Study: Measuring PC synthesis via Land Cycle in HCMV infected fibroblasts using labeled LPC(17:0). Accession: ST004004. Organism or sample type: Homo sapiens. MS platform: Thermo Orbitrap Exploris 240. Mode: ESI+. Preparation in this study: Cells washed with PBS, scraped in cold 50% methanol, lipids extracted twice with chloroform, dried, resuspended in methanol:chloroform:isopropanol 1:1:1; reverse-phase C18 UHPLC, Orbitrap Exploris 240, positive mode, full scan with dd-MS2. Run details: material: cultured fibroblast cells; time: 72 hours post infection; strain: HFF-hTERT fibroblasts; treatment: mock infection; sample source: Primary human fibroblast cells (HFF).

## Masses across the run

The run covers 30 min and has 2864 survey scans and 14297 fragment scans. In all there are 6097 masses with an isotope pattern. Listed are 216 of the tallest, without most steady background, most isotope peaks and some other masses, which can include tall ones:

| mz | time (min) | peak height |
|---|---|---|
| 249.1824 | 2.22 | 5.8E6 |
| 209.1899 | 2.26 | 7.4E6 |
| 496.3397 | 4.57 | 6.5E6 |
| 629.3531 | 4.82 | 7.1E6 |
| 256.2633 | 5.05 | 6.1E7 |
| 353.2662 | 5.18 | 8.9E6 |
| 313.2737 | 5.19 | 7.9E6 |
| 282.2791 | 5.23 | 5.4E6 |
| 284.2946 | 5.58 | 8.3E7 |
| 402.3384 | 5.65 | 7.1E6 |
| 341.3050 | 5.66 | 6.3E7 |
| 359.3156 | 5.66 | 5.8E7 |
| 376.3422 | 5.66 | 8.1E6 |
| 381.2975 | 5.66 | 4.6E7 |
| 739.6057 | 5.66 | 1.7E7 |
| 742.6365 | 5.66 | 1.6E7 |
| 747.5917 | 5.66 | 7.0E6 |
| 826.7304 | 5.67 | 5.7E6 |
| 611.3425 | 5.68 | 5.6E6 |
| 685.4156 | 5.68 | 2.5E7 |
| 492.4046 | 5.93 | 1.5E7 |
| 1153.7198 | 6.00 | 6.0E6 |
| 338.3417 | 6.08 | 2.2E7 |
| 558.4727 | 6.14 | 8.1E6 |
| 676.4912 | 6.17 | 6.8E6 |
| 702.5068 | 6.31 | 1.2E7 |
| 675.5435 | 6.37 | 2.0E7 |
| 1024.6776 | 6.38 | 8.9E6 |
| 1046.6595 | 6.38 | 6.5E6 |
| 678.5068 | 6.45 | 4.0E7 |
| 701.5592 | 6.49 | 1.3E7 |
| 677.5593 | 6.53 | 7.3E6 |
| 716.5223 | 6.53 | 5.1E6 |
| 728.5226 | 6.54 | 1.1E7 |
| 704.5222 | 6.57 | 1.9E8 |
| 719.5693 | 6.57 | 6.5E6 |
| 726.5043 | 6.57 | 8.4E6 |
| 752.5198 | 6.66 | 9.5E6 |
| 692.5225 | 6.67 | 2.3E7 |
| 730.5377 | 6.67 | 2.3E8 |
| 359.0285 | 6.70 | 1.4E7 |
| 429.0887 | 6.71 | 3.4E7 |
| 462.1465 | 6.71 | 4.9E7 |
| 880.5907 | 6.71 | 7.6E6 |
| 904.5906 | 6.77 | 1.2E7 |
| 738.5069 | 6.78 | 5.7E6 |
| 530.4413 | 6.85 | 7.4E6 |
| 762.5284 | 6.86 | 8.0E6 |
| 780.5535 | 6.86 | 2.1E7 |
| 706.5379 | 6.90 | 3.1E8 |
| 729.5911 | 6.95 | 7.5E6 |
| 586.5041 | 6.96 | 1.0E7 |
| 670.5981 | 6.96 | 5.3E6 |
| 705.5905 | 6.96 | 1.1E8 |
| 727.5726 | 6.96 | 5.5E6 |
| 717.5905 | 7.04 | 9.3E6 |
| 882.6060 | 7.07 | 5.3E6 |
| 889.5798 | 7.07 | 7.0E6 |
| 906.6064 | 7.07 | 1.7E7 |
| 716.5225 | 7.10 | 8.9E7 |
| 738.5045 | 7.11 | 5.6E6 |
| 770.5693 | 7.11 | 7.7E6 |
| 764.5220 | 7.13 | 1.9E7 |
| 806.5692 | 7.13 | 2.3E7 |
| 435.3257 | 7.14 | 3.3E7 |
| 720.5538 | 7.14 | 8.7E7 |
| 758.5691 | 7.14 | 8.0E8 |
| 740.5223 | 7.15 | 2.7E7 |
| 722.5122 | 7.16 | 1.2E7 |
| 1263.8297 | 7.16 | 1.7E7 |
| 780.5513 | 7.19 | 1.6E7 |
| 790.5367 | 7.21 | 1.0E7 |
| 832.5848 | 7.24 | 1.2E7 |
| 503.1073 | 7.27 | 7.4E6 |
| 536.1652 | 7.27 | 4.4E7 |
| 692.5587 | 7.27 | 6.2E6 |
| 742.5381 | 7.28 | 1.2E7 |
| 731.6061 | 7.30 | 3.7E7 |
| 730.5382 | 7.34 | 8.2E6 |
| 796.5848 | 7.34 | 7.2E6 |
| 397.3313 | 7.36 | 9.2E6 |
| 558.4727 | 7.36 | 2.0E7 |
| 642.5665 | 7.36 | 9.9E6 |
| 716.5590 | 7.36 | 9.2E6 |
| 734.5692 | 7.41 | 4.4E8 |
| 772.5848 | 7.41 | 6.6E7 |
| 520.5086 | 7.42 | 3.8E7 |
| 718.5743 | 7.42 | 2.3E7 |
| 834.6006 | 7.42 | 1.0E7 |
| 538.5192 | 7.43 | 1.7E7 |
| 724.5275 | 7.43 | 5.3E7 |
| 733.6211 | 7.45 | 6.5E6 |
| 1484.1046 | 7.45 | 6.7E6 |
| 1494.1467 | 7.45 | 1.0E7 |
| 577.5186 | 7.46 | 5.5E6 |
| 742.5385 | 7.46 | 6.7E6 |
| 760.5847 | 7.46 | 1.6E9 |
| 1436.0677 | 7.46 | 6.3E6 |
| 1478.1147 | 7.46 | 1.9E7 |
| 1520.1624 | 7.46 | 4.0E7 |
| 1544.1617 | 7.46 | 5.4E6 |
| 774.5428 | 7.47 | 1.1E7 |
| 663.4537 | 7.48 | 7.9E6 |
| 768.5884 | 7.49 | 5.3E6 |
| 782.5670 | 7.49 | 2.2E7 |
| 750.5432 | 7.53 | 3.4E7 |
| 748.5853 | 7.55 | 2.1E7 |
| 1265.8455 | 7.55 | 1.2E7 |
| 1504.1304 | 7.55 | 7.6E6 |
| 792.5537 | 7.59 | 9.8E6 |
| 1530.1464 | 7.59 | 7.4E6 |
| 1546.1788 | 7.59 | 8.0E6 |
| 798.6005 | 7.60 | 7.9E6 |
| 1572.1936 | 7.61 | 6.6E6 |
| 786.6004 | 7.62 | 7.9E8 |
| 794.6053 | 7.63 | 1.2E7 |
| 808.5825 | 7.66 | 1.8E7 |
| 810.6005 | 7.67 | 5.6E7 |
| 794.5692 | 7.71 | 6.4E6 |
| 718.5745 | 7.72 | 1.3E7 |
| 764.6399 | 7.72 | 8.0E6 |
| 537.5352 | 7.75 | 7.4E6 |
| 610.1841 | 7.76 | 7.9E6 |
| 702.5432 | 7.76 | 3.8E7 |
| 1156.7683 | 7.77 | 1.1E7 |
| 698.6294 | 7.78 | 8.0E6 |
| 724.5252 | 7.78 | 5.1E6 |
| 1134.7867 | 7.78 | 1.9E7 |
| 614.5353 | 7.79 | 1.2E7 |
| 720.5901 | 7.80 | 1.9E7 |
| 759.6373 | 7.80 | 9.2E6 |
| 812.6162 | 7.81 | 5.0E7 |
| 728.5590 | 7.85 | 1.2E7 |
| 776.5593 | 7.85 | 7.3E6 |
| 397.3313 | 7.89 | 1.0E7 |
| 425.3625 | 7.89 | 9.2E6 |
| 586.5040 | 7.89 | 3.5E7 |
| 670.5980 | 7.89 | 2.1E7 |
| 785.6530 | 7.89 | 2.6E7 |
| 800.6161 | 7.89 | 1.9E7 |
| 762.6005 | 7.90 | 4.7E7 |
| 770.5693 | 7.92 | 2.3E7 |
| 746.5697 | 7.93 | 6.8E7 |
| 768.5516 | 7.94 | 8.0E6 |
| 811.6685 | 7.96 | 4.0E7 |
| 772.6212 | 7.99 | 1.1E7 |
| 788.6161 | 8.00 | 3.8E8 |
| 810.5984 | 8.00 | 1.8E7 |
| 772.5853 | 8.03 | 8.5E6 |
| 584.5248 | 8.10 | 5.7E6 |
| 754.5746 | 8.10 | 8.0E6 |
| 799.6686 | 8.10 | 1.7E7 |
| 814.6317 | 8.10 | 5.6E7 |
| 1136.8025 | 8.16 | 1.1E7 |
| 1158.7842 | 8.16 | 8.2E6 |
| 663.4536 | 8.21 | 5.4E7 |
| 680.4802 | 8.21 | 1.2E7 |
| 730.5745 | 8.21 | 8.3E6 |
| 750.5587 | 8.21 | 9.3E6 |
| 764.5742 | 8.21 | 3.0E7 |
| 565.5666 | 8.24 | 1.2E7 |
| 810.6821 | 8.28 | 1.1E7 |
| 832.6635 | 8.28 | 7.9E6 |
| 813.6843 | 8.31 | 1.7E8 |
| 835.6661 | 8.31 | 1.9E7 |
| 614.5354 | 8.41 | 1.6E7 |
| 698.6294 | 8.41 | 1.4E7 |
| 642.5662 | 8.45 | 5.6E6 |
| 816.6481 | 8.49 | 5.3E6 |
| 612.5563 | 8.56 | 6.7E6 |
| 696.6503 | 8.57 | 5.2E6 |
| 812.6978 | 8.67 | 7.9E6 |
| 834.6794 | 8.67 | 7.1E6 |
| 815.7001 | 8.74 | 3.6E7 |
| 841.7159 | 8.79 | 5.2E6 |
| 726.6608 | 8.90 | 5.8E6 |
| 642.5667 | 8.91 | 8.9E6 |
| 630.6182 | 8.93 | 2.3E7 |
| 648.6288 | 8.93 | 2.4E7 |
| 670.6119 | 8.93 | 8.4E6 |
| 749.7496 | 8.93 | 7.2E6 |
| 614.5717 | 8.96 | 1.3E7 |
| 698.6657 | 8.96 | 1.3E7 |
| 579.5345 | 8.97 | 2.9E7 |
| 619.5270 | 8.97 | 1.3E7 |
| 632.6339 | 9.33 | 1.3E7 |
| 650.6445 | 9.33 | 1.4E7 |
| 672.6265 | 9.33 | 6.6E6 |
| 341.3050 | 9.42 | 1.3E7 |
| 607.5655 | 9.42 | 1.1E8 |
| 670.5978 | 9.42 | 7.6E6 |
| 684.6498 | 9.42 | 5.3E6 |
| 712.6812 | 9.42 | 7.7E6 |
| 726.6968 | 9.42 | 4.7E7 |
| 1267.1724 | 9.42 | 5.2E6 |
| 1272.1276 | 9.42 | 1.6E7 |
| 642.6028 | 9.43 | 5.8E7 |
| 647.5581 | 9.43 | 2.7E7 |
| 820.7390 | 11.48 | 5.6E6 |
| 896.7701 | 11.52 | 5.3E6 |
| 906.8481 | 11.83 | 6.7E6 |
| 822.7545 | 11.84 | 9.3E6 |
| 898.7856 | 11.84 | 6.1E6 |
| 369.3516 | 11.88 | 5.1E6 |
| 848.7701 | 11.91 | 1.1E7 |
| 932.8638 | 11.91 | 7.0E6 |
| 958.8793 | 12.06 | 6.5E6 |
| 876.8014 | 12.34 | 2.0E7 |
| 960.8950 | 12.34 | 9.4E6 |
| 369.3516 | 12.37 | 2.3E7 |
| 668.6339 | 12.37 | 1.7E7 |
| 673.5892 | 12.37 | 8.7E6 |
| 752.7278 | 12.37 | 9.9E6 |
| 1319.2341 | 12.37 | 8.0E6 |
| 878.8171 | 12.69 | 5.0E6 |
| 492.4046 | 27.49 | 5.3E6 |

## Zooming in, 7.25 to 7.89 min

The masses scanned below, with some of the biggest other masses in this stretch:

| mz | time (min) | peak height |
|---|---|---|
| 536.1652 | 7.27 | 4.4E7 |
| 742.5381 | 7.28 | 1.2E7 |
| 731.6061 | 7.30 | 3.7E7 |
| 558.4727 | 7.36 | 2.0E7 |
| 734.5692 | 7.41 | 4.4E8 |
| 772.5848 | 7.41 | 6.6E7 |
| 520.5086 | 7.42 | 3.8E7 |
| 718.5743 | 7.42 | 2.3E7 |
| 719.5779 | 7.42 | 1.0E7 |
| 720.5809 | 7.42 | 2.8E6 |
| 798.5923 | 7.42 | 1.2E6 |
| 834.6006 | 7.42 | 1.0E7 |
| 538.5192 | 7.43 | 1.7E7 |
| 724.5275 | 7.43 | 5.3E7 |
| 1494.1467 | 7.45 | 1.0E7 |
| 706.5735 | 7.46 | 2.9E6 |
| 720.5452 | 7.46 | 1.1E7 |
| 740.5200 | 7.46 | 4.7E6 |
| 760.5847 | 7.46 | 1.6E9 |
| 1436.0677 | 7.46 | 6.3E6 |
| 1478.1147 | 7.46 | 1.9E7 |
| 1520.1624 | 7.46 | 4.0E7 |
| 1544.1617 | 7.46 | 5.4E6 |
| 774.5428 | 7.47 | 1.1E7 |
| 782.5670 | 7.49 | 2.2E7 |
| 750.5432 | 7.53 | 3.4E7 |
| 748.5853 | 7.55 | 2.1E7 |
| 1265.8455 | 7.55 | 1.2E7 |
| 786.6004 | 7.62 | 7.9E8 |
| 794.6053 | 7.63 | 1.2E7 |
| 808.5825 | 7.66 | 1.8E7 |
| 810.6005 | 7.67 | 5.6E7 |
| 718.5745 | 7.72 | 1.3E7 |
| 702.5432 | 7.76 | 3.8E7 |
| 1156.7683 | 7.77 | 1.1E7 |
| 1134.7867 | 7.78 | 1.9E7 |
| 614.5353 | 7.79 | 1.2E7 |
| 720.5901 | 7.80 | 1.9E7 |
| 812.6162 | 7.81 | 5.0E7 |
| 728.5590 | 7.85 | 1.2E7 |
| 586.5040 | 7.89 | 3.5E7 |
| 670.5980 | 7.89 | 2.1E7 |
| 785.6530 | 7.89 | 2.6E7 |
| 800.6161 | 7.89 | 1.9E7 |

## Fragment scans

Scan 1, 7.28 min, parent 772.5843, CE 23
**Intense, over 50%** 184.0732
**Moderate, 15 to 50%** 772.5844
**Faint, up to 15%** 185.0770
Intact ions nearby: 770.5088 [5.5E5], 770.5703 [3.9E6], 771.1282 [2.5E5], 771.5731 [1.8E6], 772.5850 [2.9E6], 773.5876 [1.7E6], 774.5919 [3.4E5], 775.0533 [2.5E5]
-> Ion formula probably C43H83NO8P+.
Annotated peaks: m/z 772.5844 C43H83NO8P+ (precursor); m/z 184.0732 C5H15NO4P+

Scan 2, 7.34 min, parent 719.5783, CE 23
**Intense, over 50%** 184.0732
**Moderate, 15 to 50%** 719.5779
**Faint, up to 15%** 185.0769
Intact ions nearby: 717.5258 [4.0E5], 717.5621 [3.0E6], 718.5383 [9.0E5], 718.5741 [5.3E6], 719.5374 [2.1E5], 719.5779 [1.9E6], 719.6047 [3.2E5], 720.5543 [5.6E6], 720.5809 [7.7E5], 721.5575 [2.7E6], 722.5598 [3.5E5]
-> Likely the lipid PC O-32:1 (C40H80NO7P, [M+H]+). What was isolated is the M+1 isotope of that ion. Confidence 0.81.

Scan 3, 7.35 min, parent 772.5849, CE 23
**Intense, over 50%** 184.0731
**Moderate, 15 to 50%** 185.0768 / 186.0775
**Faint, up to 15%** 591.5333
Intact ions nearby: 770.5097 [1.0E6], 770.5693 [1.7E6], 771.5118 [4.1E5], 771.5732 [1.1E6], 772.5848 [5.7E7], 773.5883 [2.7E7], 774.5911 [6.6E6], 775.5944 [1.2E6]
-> Ion formula C43H83NO8P+; adduct and structure open. Confidence 1.00.
Annotated peaks: m/z 184.0731 C5H15NO4P+

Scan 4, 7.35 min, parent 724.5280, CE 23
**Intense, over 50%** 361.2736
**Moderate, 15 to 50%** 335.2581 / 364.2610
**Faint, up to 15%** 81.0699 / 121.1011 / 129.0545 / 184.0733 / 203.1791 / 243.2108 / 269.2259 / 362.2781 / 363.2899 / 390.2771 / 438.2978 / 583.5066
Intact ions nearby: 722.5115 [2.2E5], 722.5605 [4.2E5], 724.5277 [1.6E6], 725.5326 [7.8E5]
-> Ion formula C41H75NO7P+; adduct and structure open. Confidence 1.00.
Annotated peaks: m/z 390.2771 C20H41NO4P+; m/z 364.2610 C18H39NO4P+; m/z 361.2736 C23H37O3+; m/z 335.2581 C21H35O3+; m/z 203.1791 C15H23+

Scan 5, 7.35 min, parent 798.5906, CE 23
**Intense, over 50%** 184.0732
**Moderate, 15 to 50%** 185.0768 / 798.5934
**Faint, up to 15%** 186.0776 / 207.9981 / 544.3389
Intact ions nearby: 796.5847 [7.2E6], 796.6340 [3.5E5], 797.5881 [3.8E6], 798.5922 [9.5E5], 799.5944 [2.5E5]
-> Ion formula probably C45H83NO8P+.

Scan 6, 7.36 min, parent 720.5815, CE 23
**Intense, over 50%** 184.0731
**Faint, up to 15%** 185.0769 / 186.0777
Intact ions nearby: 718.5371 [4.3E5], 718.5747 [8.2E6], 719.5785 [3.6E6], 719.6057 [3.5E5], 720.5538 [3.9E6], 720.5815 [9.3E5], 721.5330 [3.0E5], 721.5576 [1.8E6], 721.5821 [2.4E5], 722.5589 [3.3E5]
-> Likely the lipid PC O-32:1 (C40H80NO7P, [M+H]+). What was isolated is the M+2 isotope of that ion. Confidence 0.79. The spectrum may be mixed.

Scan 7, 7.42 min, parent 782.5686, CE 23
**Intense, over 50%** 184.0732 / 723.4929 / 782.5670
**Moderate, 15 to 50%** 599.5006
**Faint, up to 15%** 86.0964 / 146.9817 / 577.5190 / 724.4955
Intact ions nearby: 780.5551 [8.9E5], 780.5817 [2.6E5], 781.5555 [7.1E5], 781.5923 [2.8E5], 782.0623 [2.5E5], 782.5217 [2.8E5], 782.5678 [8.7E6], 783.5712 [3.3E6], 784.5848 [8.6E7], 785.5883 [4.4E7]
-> Ion formula C42H82NNaO8P+; adduct and structure open. Confidence 0.97.
Annotated peaks: m/z 782.5670 C42H82NNaO8P+ (precursor); m/z 723.4929 C39H73NaO8P+ (loss of C3H9N); m/z 599.5006 C37H68NaO4+; m/z 577.5190 C37H69O4+; m/z 146.9817 C2H5NaO4P+; m/z 86.0964 C5H12N+

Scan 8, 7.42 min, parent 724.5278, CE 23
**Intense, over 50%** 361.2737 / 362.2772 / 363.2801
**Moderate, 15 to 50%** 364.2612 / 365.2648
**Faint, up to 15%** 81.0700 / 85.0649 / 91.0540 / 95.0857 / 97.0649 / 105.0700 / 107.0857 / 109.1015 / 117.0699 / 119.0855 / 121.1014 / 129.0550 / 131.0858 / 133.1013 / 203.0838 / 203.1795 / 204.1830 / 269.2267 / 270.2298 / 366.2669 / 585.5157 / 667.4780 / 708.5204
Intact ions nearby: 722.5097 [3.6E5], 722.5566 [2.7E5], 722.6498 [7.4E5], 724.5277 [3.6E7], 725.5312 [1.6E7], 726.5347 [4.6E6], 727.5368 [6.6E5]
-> Ion formula C41H75NO7P+; adduct and structure open. Confidence 0.99.
Annotated peaks: m/z 364.2612 C18H39NO4P+; m/z 361.2737 C23H37O3+; m/z 203.1795 C15H23+; m/z 119.0855 C9H11+

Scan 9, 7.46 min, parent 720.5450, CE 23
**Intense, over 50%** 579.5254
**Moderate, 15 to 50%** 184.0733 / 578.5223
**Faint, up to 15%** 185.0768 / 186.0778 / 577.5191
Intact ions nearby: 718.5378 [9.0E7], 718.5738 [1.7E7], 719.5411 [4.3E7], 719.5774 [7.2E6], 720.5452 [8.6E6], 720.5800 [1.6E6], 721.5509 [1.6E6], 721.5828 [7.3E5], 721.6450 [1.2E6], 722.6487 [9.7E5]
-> Ion formula C39H77NO8P+; adduct and structure open. Confidence 0.98. Class: Glycerophospholipids. What was isolated is the M+2 isotope of that ion.

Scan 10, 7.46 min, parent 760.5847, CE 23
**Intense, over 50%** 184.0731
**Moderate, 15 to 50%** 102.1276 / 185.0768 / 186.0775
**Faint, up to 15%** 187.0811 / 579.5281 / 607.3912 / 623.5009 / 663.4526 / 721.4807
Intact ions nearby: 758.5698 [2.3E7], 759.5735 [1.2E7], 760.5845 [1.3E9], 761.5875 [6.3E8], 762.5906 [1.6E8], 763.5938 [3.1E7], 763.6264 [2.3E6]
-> Elutes with scan 7, and together they fit one molecule, C42H82NO8P, as [M+Na]+ there and [M+H]+ here. Lipid: PC 34:1 (C42H82NO8P, [M+H]+).
Annotated peaks: m/z 623.5009 C34H72O7P+; m/z 184.0731 C5H15NO4P+; m/z 102.1276 C6H16N+

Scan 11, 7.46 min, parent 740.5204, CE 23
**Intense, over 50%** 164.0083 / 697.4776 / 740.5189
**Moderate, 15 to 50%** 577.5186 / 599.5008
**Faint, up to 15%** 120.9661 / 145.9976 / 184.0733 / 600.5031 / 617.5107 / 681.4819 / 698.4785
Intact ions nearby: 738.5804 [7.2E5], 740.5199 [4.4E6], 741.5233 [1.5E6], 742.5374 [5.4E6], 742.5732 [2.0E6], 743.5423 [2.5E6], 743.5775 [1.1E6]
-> Likely the lipid PE 34:1 (C39H76NO8P, [M+Na]+). This ion alone may not settle the call. Confidence 0.88.
Annotated peaks: m/z 740.5189 C39H76NNaO8P+ (precursor); m/z 697.4776 C37H71NaO8P+ (loss of C2H5N); m/z 681.4819 C37H71NaO7P+ (loss of C2H5NO); m/z 617.5107 C37H70NaO5+; m/z 599.5008 C37H68NaO4+; m/z 577.5186 C37H69O4+; m/z 164.0083 C2H8NNaO4P+

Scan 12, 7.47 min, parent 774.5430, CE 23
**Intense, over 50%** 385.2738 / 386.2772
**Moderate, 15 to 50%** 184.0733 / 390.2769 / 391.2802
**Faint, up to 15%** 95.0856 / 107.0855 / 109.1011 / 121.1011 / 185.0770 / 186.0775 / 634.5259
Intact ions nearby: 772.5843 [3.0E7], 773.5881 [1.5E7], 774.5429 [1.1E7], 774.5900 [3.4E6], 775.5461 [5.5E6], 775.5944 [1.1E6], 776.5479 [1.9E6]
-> Ion formula C45H77NO7P+; adduct and structure open. Confidence 1.00.
Annotated peaks: m/z 390.2769 C20H41NO4P+; m/z 385.2738 C25H37O3+; m/z 184.0733 C5H15NO4P+

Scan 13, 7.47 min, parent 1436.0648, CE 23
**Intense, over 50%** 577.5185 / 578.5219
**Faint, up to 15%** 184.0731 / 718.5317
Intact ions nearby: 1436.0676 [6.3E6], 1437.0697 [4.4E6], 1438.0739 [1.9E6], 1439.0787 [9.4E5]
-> Ion formula C78H153N2O16P2+; adduct and structure open. This ion alone may not settle the call. Much of the strong signal is not assigned to this ion.

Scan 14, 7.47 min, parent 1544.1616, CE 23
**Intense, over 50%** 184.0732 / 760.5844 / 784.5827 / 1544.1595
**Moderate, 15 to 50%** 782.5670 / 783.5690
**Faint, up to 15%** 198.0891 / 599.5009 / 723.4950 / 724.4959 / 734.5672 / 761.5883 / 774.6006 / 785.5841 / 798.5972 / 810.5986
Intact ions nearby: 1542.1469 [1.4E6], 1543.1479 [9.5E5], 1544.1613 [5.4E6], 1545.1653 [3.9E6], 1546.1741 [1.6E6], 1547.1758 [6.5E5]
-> Ion formula C86H165N2O16P2+; adduct and structure open. This ion alone may not settle the call.

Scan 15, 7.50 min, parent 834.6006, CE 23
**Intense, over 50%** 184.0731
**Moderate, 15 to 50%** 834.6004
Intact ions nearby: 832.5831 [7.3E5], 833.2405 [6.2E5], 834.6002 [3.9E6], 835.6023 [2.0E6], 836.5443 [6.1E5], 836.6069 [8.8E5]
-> Ion C48H85NO8P+, likely [M+H]+ of C48H84NO8P; structure open. Confidence 0.91.
Annotated peaks: m/z 834.6004 C48H85NO8P+ (precursor); m/z 184.0731 C5H15NO4P+

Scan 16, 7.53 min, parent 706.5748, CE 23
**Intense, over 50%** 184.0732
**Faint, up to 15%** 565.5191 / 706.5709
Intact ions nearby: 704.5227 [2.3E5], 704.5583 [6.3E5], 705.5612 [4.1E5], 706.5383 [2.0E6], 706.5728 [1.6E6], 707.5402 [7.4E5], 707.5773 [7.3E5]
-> Tentatively the lipid PC O-31:0 (C39H80NO7P, [M+H]+). Confidence 0.54. The spectrum may be mixed.
Annotated peaks: m/z 706.5709 C39H81NO7P+ (precursor); m/z 565.5191 C36H69O4+; m/z 184.0732 C5H15NO4P+

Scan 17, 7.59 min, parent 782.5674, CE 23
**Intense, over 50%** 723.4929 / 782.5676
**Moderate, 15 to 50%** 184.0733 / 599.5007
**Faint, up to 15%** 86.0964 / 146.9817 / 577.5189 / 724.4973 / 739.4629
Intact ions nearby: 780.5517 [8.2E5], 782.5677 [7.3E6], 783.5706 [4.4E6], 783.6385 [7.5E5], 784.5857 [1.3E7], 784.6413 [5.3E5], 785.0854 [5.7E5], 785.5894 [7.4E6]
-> Elutes with scan 10, and the two masses fit one molecule, C42H82NO8P, as [M+H]+ there and [M+Na]+ here. Lipid PC 34:1 (C42H82NO8P, [M+Na]+); chains and positions are not fixed. Confidence 0.94.
Annotated peaks: m/z 782.5676 C42H82NNaO8P+ (precursor); m/z 723.4929 C39H73NaO8P+ (loss of C3H9N); m/z 599.5007 C37H68NaO4+; m/z 577.5189 C37H69O4+; m/z 146.9817 C2H5NaO4P+; m/z 86.0964 C5H12N+

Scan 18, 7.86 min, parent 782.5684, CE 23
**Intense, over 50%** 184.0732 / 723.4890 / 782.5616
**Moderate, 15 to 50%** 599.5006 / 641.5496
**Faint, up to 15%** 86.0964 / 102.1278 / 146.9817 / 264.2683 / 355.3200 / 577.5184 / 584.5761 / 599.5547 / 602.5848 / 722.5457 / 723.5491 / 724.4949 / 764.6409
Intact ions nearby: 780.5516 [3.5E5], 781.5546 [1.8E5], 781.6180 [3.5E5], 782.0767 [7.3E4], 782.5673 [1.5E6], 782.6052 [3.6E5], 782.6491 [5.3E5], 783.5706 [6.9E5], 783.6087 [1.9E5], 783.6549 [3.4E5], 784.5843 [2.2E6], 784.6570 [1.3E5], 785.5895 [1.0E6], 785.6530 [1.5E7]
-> This mass peaks at the same time as that of scan 10, and together they fit one molecule, C42H82NO8P, as [M+H]+ there and [M+Na]+ here. Without that clue: Precursor loses C2H8NO4P to 641.5496.

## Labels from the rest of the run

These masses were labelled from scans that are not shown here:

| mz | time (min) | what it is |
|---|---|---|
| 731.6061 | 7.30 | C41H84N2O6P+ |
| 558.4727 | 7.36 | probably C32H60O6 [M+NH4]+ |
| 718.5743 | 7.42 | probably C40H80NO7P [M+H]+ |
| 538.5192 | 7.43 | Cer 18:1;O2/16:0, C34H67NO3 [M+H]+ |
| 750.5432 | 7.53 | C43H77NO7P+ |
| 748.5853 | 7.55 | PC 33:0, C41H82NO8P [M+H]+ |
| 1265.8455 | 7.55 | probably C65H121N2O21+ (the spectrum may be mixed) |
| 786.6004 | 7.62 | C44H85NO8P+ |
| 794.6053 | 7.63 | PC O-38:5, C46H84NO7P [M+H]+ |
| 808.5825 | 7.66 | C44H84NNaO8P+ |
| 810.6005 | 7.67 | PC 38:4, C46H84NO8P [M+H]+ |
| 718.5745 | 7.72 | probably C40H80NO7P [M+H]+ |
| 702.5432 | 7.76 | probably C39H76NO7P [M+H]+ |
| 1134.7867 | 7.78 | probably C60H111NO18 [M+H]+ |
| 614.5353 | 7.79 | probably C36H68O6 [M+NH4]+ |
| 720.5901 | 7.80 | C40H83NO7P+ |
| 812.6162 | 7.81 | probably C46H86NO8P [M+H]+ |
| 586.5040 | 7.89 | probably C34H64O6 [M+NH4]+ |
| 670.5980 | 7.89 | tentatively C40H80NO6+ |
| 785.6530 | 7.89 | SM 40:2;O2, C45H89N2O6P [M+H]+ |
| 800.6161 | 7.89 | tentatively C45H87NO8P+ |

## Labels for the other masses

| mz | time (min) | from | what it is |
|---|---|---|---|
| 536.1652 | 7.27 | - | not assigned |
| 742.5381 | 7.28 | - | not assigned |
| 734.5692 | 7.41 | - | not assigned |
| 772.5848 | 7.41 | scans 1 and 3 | tentatively C43H83NO8P+ |
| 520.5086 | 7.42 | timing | probably [M+H-H2O]+ of the molecule that gives 538.5192 (Cer 18:1;O2/16:0) |
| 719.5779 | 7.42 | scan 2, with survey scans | probably an isotope peak of 718.5743 |
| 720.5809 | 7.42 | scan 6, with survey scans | probably an isotope peak of 718.5743 |
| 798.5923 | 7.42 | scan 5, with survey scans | probably an isotope peak of 796.5848 |
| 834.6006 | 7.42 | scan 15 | probably C48H84NO8P [M+H]+ |
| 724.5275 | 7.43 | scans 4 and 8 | C41H75NO7P+ |
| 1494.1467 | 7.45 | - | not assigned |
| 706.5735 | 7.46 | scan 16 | tentatively PC O-31:0, C39H80NO7P [M+H]+ (the spectrum may be mixed) |
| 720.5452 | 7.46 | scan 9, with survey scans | probably an isotope peak of 718.5380 |
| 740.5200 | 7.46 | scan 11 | likely PE 34:1, C39H76NO8P [M+Na]+ |
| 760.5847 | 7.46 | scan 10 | PC 34:1, C42H82NO8P [M+H]+ |
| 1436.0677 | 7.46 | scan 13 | probably C78H153N2O16P2+ (the spectrum may be mixed) |
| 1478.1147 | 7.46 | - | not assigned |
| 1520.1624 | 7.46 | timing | probably [2M+H]+ of the molecule that gives 760.5847 (PC 34:1) |
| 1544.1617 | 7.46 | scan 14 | probably C86H165N2O16P2+ |
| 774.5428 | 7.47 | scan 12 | C45H77NO7P+ |
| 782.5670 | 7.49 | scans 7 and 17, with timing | probably [M+Na]+ of the molecule that gives 760.5847 (PC 34:1) |
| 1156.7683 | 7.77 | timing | probably [M+Na]+ of the molecule that gives 1134.7867 (C60H111NO18) |
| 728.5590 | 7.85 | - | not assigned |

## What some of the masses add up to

- At 7.43 min, 2 masses probably come from one molecule, Cer 18:1;O2/16:0 (C34H67NO3): 538.5192 [M+H]+ and 520.5086 [M+H-H2O]+.
- At 7.46 min, 3 masses probably come from one molecule, PC 34:1 (C42H82NO8P): 760.5847 [M+H]+, 782.5670 [M+Na]+ and 1520.1624 [2M+H]+.
- At 7.78 min, 2 masses probably come from one molecule, C60H111NO18: 1134.7867 [M+H]+ and 1156.7683 [M+Na]+.